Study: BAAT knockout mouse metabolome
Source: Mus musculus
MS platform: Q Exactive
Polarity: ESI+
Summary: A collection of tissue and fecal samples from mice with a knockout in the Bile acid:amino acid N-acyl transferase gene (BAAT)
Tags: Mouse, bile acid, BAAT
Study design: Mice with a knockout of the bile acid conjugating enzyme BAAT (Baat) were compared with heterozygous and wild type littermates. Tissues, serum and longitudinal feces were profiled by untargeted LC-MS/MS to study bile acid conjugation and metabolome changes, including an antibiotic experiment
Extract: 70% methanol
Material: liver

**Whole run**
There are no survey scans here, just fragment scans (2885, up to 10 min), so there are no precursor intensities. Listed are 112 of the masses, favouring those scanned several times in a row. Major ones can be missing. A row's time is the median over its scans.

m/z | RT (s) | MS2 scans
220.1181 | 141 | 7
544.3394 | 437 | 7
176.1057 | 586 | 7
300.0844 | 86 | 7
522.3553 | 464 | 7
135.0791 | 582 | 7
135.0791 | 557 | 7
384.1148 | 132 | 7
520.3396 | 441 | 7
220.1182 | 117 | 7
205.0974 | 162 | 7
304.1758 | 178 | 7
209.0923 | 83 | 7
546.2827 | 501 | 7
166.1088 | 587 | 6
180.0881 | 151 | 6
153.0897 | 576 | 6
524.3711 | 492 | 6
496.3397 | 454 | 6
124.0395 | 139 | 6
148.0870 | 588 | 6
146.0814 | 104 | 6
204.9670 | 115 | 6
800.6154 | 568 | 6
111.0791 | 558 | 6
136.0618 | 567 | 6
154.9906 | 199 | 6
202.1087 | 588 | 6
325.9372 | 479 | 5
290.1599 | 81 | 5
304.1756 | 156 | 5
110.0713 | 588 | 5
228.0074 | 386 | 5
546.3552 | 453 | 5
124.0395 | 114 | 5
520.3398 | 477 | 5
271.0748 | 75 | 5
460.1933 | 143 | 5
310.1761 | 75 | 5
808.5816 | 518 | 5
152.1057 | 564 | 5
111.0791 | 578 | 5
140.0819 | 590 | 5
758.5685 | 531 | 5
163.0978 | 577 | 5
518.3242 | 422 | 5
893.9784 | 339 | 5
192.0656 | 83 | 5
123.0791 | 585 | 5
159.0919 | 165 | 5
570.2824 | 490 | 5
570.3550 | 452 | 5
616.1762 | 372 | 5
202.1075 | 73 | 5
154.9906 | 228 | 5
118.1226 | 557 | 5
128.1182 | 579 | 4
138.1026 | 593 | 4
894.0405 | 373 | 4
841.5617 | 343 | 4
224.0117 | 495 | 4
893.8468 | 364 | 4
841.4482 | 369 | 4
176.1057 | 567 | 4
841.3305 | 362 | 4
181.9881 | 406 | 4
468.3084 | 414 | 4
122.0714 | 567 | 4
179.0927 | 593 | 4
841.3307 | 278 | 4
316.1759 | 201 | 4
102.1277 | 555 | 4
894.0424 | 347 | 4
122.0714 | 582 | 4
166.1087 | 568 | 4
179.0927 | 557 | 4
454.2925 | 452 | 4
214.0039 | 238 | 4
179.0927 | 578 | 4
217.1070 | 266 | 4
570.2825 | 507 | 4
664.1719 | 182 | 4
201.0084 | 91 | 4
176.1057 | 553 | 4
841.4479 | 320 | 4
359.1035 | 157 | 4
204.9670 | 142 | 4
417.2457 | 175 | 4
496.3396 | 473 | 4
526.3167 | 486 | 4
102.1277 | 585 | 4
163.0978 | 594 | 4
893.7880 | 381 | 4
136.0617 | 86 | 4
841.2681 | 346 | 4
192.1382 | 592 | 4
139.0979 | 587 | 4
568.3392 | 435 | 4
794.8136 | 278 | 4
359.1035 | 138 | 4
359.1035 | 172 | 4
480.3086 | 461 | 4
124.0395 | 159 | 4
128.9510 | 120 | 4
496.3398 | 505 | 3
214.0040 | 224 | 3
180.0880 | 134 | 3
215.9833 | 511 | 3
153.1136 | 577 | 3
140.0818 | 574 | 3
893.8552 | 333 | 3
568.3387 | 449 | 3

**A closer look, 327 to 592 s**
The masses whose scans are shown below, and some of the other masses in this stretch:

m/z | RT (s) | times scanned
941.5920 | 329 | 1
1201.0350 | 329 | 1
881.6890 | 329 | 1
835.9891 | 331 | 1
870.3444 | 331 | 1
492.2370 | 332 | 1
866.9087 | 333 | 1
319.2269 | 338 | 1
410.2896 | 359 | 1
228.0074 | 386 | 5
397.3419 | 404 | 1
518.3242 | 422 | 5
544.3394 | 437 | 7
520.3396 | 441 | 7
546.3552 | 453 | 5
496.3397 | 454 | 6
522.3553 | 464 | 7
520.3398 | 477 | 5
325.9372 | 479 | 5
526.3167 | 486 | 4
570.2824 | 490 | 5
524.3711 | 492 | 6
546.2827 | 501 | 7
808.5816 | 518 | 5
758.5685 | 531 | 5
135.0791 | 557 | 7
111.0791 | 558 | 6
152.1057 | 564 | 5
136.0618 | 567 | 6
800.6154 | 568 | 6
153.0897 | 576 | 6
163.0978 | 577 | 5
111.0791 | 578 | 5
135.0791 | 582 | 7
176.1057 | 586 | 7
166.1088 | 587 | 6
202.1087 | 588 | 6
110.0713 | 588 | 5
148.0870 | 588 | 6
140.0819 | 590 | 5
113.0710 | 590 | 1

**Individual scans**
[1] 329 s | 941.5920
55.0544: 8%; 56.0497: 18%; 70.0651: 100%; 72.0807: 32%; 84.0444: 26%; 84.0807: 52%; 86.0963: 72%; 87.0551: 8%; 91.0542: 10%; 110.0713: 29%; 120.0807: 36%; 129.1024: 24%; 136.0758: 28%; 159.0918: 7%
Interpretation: Low-mass fragments fit 159.0918 C10H11N2+, 110.0713 C5H8N3+, 91.0542 C7H7+, 87.0551 C3H7N2O+, 86.0963 C5H12N+, 84.0807 C5H10N+, 84.0444 C4H6NO+, 72.0807 C4H10N+, 70.0651 C4H8N+, 56.0497 C3H6N+, 55.0544 C4H7+.

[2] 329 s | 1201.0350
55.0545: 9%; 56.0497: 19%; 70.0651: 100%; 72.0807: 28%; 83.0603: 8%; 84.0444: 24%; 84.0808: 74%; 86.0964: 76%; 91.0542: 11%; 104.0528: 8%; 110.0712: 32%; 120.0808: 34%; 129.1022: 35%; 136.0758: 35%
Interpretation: Low-mass fragments fit 110.0712 C5H8N3+, 91.0542 C7H7+, 86.0964 C5H12N+, 84.0808 C5H10N+, 84.0444 C4H6NO+, 83.0603 C4H7N2+, 72.0807 C4H10N+, 70.0651 C4H8N+, 56.0497 C3H6N+, 55.0545 C4H7+.

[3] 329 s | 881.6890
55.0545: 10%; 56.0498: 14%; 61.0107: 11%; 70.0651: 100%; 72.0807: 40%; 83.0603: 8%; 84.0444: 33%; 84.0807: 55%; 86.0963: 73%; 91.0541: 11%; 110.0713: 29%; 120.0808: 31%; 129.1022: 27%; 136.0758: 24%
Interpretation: Low-mass fragments fit 110.0713 C5H8N3+, 91.0541 C7H7+, 86.0963 C5H12N+, 84.0807 C5H10N+, 84.0444 C4H6NO+, 83.0603 C4H7N2+, 72.0807 C4H10N+, 70.0651 C4H8N+, 56.0498 C3H6N+, 55.0545 C4H7+.

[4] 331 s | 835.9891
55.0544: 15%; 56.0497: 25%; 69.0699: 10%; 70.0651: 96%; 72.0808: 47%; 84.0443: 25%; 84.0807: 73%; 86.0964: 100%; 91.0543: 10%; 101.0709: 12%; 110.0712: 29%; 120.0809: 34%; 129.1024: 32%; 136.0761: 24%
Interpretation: Low-mass fragments fit 110.0712 C5H8N3+, 101.0709 C4H9N2O+, 91.0543 C7H7+, 86.0964 C5H12N+, 84.0807 C5H10N+, 84.0443 C4H6NO+, 72.0808 C4H10N+, 70.0651 C4H8N+, 69.0699 C5H9+, 56.0497 C3H6N+, 55.0544 C4H7+.

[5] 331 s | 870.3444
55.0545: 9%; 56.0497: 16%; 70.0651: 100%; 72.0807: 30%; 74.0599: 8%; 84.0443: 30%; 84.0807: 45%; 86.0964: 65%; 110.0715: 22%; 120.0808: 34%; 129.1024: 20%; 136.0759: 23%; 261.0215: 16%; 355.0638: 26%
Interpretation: Low-mass fragments fit 110.0715 C5H8N3+, 86.0964 C5H12N+, 84.0807 C5H10N+, 84.0443 C4H6NO+, 74.0599 C3H8NO+, 72.0807 C4H10N+, 70.0651 C4H8N+, 56.0497 C3H6N+, 55.0545 C4H7+.

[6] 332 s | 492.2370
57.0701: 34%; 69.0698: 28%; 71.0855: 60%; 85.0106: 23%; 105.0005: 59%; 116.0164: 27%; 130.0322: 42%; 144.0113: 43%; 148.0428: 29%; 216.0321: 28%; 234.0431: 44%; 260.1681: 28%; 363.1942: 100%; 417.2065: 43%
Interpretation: Ion C21H38N3O8S+, likely [M+H]+ of C21H37N3O8S; structure open. Estimated probability 0.98. Class: Carboxylic acids and derivatives.
Ranked candidates for C21H37N3O8S [M+H]+: CCCCC(CC)COC(=O)CCSCC(NC(=O)CCC(N)C(=O)O)C(=O)NCC(=O)O (in silico) (13%) | CCCCCCCCOC(=O)CCSCC(NC(=O)CCC(N)C(=O)O)C(=O)NCC(=O)O (in silico) (4%) | not listed (83%)
Peak assignments: 57.0701 C4H9+ | 69.0698 C5H9+ | 71.0855 C5H11+ | 85.0106 C4H5S+ | 105.0005 C3H5O2S+ | 116.0164 C4H6NOS+ | 130.0322 C5H8NOS+ | 144.0113 C5H6NO2S+ | 148.0428 C5H10NO2S+ | 216.0321 C8H10NO4S+ | 234.0431 C8H12NO5S+ | 260.1681 C13H26NO2S+ | 363.1942 C16H31N2O5S+ | 417.2065 C19H33N2O6S+ (C2H5NO2 lost)

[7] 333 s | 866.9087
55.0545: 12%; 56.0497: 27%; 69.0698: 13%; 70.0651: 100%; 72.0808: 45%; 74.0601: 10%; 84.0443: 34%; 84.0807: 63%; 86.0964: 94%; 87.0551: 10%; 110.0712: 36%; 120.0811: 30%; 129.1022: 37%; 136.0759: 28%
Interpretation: Low-mass fragments fit 110.0712 C5H8N3+, 87.0551 C3H7N2O+, 86.0964 C5H12N+, 84.0807 C5H10N+, 84.0443 C4H6NO+, 74.0601 C3H8NO+, 72.0808 C4H10N+, 70.0651 C4H8N+, 69.0698 C5H9+, 56.0497 C3H6N+, 55.0545 C4H7+.

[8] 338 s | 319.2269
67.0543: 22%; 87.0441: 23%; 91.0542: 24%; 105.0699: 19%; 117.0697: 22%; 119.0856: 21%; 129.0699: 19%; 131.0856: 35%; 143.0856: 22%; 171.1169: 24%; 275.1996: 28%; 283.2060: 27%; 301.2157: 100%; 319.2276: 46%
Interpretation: Ion formula C20H31O3+; adduct and structure open. Estimated probability 1.00.
Peak assignments: 67.0543 C5H7+ | 87.0441 C4H7O2+ | 91.0542 C7H7+ | 105.0699 C8H9+ | 117.0697 C9H9+ | 119.0856 C9H11+ | 129.0699 C10H9+ | 131.0856 C10H11+ | 143.0856 C11H11+ | 171.1169 C13H15+ | 275.1996 C18H27O2+ (C2H4O lost) | 283.2060 C20H27O+ (2 H2O lost) | 301.2157 C20H29O2+ (H2O lost) | 319.2276 precursor

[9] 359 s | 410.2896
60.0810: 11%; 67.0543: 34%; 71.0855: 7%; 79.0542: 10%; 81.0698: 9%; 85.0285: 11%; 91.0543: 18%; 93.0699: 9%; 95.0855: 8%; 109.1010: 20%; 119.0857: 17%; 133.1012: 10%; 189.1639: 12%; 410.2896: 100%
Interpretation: Ion formula C23H40NO5+; adduct and structure open. Estimated probability 0.98.
Peak assignments: 60.0810 C3H10N+ | 67.0543 C5H7+ | 71.0855 C5H11+ | 79.0542 C6H7+ | 81.0698 C6H9+ | 85.0285 C4H5O2+ | 91.0543 C7H7+ | 93.0699 C7H9+ | 95.0855 C7H11+ | 109.1010 C8H13+ | 119.0857 C9H11+ | 133.1012 C10H13+ | 189.1639 C14H21+ | 410.2896 precursor

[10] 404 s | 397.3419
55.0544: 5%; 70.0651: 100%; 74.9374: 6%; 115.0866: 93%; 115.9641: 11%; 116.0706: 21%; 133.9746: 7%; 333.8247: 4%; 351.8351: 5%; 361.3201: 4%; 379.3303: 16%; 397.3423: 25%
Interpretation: Ion C23H45N2O3+, likely [M+H]+ of C23H44N2O3; structure open. Estimated probability 0.96. Class: Carboxylic acids and derivatives.
Peak assignments: 55.0544 C4H7+ | 70.0651 C4H8N+ | 115.0866 C5H11N2O+ | 116.0706 C5H10NO2+ | 361.3201 C23H41N2O+ (2 H2O lost) | 379.3303 C23H43N2O2+ (H2O lost) | 397.3423 precursor

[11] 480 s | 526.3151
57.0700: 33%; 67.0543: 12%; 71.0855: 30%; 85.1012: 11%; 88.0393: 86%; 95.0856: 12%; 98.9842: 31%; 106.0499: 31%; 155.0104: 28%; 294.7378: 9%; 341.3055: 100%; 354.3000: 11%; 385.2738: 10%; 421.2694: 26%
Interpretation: A weak lead: LPS 18:0, C24H48NO9P, [M+H]+. Estimated probability 0.68.
Peak assignments: 57.0700 C4H9+ | 67.0543 C5H7+ | 71.0855 C5H11+ | 85.1012 C6H13+ | 88.0393 C3H6NO2+ | 95.0856 C7H11+ | 98.9842 H4O4P+ | 106.0499 C3H8NO3+ | 155.0104 C3H8O5P+ | 341.3055 C21H41O3+ | 354.3000 C21H40NO3+

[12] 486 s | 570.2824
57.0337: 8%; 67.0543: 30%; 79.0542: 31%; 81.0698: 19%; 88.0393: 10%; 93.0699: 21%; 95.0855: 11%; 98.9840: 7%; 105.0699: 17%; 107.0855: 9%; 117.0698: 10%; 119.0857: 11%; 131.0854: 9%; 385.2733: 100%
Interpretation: Elutes with scan 11, and together they fit one molecule, C24H48NO9P, as [M+H]+ there and [M+2Na-H]+ here. Without that clue: Level 3: C28H44NO9P | [M+H]+ | LPS 22:6 or isomer. Double-bond position and branching are not determined. Belongs to lysophosphatidylserine.
Peak assignments: 93.0699 C7H9+ | 95.0855 C7H11+ | 98.9840 H4O4P+ | 105.0699 C8H9+ | 107.0855 C8H11+ | 117.0698 C9H9+ | 119.0857 C9H11+ | 131.0854 C10H11+ | 385.2733 C25H37O3+

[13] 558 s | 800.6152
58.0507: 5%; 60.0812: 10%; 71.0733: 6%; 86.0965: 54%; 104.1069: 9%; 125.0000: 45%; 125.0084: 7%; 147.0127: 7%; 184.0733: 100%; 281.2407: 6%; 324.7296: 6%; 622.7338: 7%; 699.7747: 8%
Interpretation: Ion formula C45H87NO8P+; adduct and structure open. Estimated probability 1.00.
Peak assignments: 60.0812 C3H10N+ | 86.0965 C5H12N+ | 104.1069 C5H14NO+ | 125.0000 C2H6O4P+ | 184.0733 C5H15NO4P+

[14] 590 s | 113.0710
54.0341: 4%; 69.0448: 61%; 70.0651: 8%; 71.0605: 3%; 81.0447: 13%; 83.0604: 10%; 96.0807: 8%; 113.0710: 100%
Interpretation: Ion formula C5H9N2O+; adduct and structure open. Estimated probability 1.00.
Peak assignments: 54.0341 C3H4N+ (C2H5NO lost) | 69.0448 C3H5N2+ (C2H4O lost) | 70.0651 C4H8N+ (HNCO lost) | 71.0605 C3H7N2+ (C2H2O lost) | 81.0447 C4H5N2+ (CH4O lost) | 83.0604 C4H7N2+ (CH2O lost) | 113.0710 precursor

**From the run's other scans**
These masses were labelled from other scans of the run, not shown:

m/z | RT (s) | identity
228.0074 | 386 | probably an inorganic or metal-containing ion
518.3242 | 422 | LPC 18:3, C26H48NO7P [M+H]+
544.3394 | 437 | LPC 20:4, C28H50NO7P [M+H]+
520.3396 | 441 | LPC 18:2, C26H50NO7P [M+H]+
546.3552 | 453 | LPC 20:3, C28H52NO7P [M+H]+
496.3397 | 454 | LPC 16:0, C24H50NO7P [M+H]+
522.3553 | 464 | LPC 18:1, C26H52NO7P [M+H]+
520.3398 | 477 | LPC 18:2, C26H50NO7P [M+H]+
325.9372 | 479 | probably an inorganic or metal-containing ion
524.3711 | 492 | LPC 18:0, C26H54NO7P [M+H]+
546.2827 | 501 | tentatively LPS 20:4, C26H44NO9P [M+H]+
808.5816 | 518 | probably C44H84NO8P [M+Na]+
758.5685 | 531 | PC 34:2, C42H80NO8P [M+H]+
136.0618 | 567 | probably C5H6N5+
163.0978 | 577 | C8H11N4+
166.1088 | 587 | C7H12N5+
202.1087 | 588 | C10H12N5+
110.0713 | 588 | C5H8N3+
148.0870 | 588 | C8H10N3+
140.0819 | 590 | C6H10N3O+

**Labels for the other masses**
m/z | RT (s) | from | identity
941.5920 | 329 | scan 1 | unknown
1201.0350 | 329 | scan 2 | unknown
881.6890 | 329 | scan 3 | unknown
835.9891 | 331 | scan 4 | unknown
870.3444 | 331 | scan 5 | unknown
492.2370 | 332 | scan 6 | probably C21H37N3O8S [M+H]+
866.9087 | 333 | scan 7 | unknown
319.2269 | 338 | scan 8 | C20H31O3+
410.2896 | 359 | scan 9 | C23H40NO5+
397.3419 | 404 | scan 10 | probably C23H44N2O3 [M+H]+
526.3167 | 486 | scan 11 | tentatively LPS 18:0, C24H48NO9P [M+H]+
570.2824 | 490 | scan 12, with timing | tentatively LPS 22:6 or an isomer, C28H44NO9P [M+H]+, though it may just be [M+2Na-H]+ of the molecule that gives 526.3167 (tentatively LPS 18:0)
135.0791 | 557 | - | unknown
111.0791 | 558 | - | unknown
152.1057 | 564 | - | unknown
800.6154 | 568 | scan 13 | C45H87NO8P+
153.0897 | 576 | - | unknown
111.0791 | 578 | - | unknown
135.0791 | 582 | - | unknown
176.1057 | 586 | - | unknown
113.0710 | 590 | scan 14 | C5H9N2O+